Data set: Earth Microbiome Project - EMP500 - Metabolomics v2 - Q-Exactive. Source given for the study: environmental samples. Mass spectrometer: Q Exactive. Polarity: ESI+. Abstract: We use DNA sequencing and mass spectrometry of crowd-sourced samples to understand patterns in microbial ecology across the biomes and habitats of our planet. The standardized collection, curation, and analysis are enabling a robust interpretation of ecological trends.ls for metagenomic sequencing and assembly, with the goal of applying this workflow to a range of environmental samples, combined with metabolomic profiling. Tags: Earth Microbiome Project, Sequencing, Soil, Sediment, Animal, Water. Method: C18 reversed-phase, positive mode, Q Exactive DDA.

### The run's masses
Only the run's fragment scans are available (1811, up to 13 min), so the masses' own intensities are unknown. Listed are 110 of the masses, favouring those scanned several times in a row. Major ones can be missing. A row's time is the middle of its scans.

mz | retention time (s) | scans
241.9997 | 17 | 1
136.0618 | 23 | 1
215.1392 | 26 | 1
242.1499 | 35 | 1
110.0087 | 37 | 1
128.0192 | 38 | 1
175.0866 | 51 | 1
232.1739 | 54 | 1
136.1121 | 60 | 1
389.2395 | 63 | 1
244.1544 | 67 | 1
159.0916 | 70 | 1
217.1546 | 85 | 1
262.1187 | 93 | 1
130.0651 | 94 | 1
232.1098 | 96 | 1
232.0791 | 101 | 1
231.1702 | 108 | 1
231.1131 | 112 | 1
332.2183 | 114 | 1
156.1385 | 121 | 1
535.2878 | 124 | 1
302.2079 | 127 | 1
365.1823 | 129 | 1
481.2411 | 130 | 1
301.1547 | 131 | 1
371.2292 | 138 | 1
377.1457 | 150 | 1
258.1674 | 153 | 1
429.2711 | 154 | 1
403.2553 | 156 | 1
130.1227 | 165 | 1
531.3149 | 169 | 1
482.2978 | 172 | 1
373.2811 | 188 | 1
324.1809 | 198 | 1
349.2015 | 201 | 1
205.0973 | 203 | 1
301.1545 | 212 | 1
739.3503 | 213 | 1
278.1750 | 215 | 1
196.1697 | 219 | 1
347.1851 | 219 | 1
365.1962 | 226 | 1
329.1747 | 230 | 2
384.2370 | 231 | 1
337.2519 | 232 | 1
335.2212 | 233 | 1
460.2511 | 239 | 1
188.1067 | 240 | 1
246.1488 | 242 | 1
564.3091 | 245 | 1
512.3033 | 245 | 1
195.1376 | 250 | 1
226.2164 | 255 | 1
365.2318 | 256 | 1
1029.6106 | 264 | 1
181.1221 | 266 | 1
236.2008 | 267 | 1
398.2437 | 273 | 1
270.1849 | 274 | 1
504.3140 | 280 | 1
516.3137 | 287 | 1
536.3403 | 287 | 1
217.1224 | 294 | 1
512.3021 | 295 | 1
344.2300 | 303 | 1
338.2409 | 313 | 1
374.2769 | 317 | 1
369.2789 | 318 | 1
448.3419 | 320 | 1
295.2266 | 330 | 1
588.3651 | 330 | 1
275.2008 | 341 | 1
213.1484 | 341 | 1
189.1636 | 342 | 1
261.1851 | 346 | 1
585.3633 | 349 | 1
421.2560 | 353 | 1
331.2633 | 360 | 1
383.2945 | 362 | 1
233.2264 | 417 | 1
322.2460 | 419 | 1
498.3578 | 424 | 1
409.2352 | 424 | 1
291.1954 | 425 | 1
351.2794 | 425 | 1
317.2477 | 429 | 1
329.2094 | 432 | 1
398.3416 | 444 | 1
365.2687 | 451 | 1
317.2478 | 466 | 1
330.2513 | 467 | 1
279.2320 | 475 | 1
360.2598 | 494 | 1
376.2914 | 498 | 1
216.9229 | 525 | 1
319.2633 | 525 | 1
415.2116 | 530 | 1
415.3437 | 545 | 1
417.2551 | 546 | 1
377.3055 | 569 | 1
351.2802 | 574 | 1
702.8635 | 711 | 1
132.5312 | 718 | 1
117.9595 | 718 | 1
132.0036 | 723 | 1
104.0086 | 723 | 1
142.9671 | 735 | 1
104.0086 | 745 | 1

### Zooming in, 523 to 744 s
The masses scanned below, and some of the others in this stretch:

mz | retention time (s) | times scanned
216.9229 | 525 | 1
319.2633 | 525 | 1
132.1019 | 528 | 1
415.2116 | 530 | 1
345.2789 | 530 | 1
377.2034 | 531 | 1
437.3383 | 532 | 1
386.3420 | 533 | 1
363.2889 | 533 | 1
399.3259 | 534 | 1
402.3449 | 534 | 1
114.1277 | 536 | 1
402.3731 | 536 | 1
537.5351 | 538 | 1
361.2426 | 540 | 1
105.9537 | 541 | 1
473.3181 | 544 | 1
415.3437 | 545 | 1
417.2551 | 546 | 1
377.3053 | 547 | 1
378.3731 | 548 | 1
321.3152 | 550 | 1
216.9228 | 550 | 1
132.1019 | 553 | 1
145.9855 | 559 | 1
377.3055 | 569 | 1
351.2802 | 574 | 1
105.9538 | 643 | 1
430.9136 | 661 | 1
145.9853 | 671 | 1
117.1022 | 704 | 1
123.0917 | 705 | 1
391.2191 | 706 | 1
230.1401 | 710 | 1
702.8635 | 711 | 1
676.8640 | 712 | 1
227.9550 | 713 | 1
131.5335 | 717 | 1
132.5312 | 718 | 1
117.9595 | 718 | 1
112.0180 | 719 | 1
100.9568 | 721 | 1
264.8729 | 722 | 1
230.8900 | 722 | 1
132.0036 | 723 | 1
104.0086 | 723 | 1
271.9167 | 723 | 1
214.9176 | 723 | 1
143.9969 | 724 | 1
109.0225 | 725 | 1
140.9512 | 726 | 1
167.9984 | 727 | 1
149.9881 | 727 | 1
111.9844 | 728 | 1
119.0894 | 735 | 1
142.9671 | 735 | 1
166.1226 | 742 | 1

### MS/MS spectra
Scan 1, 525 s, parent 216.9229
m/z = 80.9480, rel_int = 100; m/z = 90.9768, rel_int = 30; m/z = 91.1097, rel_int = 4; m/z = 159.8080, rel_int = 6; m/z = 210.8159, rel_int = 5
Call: Likely inorganic or metal-containing ion. Estimated probability 0.65.

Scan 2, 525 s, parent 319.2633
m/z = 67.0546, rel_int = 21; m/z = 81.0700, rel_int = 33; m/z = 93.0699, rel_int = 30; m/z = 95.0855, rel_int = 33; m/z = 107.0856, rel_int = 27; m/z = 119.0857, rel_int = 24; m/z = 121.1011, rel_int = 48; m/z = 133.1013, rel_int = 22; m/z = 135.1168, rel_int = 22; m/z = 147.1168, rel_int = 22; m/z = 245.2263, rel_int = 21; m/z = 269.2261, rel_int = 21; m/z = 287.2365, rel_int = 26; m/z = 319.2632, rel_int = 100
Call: Neutral losses: CH4O to 287.2365. Tentatively the lipid FA 20:3;O methyl ester (C21H36O3, [M+H-H2O]+). Estimated probability 0.74.

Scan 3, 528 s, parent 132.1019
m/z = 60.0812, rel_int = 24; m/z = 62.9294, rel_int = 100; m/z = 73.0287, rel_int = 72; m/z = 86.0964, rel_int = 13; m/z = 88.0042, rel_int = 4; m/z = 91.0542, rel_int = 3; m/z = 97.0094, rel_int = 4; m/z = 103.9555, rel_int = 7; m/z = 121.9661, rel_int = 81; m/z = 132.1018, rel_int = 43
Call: Neutral losses: CH2O2 to 86.0964, C3H9N to 73.0287. Ion C6H14NO2+, likely [M]+ of C6H14NO2; structure open. Much of the strong signal is not assigned to this ion.

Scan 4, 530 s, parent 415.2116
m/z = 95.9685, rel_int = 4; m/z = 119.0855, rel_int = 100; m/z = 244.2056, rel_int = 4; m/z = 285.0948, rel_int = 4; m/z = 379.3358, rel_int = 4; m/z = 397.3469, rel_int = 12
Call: Ion formula probably C24H31O6+. Estimated probability 0.86.

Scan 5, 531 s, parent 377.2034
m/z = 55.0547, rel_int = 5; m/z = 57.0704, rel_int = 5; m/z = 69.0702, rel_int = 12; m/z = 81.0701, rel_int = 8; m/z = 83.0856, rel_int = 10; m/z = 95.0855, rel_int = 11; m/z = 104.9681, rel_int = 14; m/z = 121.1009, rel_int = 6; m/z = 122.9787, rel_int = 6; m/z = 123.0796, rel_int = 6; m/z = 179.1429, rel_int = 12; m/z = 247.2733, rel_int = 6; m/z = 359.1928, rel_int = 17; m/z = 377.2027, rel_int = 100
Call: Neutral losses: H2O to 359.1928. Small ions: 121.1009 C9H13+, 95.0855 C7H11+, 83.0856 C6H11+, 81.0701 C6H9+, 69.0702 C5H9+.

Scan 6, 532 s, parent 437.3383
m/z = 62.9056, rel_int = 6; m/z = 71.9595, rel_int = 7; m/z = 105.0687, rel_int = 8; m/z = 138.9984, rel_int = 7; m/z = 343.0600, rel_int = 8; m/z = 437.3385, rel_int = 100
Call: The ion is C28H46NaO2+. This ion alone may not settle the call.

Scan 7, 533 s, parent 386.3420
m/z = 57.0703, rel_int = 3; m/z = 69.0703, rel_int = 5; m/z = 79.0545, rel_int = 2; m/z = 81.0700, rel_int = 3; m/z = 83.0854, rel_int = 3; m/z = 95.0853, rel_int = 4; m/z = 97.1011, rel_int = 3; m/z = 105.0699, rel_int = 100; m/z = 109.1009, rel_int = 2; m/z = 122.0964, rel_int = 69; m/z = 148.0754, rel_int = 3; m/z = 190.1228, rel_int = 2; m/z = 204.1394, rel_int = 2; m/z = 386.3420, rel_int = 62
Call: Tentatively the lipid FA 18:1 amide of phenethylamine (C26H43NO, [M+H]+). Estimated probability 0.53.

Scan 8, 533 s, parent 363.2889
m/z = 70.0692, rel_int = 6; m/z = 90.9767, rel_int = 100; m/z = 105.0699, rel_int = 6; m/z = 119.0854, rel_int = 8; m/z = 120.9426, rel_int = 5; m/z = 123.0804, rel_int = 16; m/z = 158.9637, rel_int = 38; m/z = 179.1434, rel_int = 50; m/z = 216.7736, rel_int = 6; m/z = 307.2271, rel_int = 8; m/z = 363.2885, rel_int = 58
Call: The ion is C23H39O3+. A better scan would help confirm this. Much of the strong signal is not assigned to this ion.

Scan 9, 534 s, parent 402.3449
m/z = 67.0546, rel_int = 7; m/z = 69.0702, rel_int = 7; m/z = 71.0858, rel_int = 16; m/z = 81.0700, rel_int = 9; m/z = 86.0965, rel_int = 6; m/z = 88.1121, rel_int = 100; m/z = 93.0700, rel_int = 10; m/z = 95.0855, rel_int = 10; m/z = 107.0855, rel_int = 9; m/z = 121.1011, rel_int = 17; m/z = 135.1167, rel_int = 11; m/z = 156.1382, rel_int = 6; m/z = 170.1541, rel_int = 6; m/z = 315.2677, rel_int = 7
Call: The ion is C27H45O2+. The selected precursor is its M+1 isotope peak.

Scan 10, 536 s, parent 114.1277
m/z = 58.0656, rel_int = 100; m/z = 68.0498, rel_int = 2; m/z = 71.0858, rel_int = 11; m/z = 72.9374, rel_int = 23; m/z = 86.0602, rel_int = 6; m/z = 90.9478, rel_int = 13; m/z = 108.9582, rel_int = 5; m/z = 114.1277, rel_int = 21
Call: Neutral losses: C4H8 to 58.0656. Ion C7H16N+, likely [M+H]+ of C7H15N; structure open. A better scan would help confirm this. Estimated probability 0.80.

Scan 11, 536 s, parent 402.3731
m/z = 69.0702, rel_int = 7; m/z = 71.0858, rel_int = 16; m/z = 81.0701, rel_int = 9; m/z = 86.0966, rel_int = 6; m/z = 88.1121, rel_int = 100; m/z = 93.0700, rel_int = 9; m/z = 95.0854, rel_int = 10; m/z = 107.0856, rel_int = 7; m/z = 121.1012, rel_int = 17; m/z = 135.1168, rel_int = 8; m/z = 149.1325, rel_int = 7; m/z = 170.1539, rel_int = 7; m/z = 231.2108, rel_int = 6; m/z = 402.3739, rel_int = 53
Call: Ion C27H48NO+, likely [M+H]+ of C27H47NO; structure open. Estimated probability 0.91.
Ranked candidates for C27H47NO [M+H]+:
  CCC=CCC=CCC=CCC=CCCCCCCCCC(=O)NCCCCC (in silico), p=0.16
  not listed, p=0.84

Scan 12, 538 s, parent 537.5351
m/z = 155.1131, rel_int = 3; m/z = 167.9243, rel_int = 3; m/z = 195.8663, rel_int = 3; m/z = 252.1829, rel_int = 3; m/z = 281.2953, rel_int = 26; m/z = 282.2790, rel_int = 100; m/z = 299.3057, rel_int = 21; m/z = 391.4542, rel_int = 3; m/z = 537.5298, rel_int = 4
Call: [M+H]+ of C34H68N2O2; probably N-[2-(hexadecanoylamino)ethyl]hexadecanamide, CCCCCCCCCCCCCCCC(=O)NCCNC(=O)CCCCCCCCCCCCCCC or a near isomer. Estimated probability 0.72. Likely class: Fatty Acyls.

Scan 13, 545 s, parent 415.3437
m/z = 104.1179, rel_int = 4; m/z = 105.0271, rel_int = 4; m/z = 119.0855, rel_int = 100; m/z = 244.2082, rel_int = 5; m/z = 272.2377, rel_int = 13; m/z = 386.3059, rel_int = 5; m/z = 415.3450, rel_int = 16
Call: Small ions: 119.0855 C9H11+. Candidate ion formulas, none certain: C25H43N4O+ 0.18.

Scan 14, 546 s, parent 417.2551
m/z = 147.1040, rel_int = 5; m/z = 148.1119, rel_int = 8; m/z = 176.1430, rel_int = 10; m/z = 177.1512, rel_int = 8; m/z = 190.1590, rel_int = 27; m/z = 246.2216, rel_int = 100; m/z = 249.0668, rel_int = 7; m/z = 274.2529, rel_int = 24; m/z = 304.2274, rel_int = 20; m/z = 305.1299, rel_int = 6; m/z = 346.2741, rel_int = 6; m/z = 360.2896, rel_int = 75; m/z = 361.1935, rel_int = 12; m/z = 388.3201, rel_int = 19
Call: Neutral losses: C4H8 to 361.1935. Small ions: 148.1119 C10H14N+.

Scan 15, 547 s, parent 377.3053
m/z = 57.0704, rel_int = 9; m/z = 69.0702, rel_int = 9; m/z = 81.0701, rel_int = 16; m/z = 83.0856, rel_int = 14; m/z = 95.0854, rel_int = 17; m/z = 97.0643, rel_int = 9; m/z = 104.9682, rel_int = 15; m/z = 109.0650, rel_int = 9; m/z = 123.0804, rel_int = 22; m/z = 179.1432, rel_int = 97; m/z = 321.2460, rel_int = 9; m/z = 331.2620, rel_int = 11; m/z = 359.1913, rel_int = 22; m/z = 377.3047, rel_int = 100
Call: Ion C24H41O3+, likely [M+H]+ of C24H40O3; structure open. Estimated probability 0.79. Likely class: Fatty Acyls.
Ranked candidates for C24H40O3 [M+H]+:
  CCCCCc1oc(C=CCCCCCCCCC(=O)OCC)c(C)c1C (in silico), p=0.16
  not listed, p=0.84

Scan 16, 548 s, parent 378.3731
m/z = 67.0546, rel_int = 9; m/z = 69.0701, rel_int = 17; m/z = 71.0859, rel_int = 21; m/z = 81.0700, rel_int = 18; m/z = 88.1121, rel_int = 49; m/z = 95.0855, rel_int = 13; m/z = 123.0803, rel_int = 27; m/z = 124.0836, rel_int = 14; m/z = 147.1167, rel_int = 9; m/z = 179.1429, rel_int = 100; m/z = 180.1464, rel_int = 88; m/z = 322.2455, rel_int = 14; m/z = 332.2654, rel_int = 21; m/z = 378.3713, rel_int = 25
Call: Tentatively the lipid FA 20:2 amide of isoamylamine (C25H47NO, [M+H]+). Estimated probability 0.51.

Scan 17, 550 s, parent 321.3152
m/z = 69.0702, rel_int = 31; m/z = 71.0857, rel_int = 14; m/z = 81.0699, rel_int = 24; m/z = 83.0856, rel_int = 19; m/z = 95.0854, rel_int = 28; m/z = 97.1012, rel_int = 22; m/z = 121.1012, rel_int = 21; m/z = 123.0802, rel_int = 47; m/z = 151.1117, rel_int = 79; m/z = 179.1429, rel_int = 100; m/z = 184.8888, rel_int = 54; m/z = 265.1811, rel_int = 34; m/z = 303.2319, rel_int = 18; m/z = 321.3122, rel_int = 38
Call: Tentatively the lipid FA 22:1 (C22H42O2, [M+H-H2O]+). Estimated probability 0.55.

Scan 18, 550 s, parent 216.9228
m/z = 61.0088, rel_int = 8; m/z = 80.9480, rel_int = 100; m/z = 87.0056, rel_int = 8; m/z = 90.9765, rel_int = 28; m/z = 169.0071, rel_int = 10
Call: Likely inorganic or metal-containing ion. Estimated probability 0.65.

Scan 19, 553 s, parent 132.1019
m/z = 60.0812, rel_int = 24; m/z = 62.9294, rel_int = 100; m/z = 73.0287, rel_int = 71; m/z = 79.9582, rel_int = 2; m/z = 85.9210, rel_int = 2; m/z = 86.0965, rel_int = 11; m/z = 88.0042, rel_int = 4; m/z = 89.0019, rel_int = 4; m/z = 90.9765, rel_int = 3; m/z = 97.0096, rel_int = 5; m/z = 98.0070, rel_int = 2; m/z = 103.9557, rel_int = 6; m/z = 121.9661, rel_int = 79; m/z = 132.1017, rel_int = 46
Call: Neutral losses: CH2O2 to 86.0965, C3H9N to 73.0287. Ion C6H14NO2+, likely [M]+ of C6H14NO2; structure open. Much of the strong signal is not assigned to this ion.

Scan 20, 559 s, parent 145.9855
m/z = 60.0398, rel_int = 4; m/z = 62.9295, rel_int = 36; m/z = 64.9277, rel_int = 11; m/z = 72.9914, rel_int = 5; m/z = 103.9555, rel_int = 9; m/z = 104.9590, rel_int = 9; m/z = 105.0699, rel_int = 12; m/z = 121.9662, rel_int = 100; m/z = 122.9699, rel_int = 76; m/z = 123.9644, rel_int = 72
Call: Likely inorganic or metal-containing ion. Estimated probability 0.80.

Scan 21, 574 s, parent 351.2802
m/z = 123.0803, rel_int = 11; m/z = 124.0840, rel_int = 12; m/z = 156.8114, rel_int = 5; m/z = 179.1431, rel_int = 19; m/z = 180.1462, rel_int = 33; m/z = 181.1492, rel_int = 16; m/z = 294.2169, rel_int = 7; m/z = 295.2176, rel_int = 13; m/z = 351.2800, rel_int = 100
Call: Neutral losses: C4H8 to 295.2176. Small ions: 123.0803 C8H11O+.

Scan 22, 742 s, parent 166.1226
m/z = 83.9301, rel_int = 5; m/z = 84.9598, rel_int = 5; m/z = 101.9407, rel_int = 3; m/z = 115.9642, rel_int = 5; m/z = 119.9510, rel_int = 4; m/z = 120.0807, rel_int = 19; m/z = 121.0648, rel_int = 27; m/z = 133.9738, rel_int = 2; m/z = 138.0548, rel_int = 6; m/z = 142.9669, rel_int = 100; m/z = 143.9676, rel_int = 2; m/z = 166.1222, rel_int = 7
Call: Neutral losses: C2H7N to 121.0648, C2H6O to 120.0807. Ion formula probably C10H16NO+. Much of the strong signal is not assigned to this ion.

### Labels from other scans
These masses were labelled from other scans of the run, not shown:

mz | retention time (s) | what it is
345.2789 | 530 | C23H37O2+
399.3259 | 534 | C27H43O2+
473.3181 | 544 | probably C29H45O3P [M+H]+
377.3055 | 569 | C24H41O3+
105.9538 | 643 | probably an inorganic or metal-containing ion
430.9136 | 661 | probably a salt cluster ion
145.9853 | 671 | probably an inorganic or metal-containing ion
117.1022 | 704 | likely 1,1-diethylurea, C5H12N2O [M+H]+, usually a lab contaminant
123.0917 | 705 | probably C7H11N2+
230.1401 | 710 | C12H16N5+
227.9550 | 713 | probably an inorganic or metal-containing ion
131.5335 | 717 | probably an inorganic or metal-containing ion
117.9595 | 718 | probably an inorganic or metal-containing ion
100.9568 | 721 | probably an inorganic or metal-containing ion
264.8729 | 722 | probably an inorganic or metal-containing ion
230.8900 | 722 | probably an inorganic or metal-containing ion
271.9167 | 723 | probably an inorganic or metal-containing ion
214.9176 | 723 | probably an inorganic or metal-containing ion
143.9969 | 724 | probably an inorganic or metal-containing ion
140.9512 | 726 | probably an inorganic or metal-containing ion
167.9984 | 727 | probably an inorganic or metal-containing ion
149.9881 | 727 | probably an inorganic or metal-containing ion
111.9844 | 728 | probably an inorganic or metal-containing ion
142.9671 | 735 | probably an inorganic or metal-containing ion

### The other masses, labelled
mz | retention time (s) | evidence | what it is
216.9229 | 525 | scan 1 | probably an inorganic or metal-containing ion
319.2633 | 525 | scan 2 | tentatively FA 20:3;O methyl ester, C21H36O3 [M+H-H2O]+
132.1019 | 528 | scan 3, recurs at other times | probably C6H14NO2 [M]+ (the spectrum may be mixed) (perhaps background, or a peak's tail)
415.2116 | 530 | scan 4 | tentatively C24H31O6+
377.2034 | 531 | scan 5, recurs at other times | no label (perhaps background, or a peak's tail)
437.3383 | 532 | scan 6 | probably C28H46NaO2+
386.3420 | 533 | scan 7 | tentatively FA 18:1 amide of phenethylamine, C26H43NO [M+H]+
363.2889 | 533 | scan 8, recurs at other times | probably C23H39O3+ (the spectrum may be mixed) (perhaps background, or a peak's tail)
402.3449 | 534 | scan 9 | perhaps an isotope peak of C27H45O2+
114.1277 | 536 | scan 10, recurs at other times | probably C7H15N [M+H]+ (perhaps background, or a peak's tail)
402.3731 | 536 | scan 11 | probably C27H47NO [M+H]+
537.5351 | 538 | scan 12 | likely N-[2-(hexadecanoylamino)ethyl]hexadecanamide or an isomer, C34H68N2O2 [M+H]+, usually a lab contaminant
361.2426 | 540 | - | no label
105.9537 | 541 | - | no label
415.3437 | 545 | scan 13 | no label
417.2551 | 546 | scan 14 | no label
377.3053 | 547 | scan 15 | probably C24H40O3 [M+H]+
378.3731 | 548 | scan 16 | tentatively FA 20:2 amide of isoamylamine, C25H47NO [M+H]+
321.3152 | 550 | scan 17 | tentatively FA 22:1, C22H42O2 [M+H-H2O]+
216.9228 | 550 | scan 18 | probably an inorganic or metal-containing ion
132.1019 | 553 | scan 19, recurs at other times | probably C6H14NO2 [M]+ (the spectrum may be mixed) (perhaps background, or a peak's tail)
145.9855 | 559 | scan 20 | probably an inorganic or metal-containing ion
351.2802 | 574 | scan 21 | no label
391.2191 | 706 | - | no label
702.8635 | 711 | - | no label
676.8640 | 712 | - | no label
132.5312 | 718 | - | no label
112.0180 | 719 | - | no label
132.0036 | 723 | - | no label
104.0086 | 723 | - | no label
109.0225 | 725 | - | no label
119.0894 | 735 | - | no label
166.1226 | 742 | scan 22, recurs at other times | tentatively C10H16NO+ (the spectrum may be mixed) (perhaps background, or a peak's tail)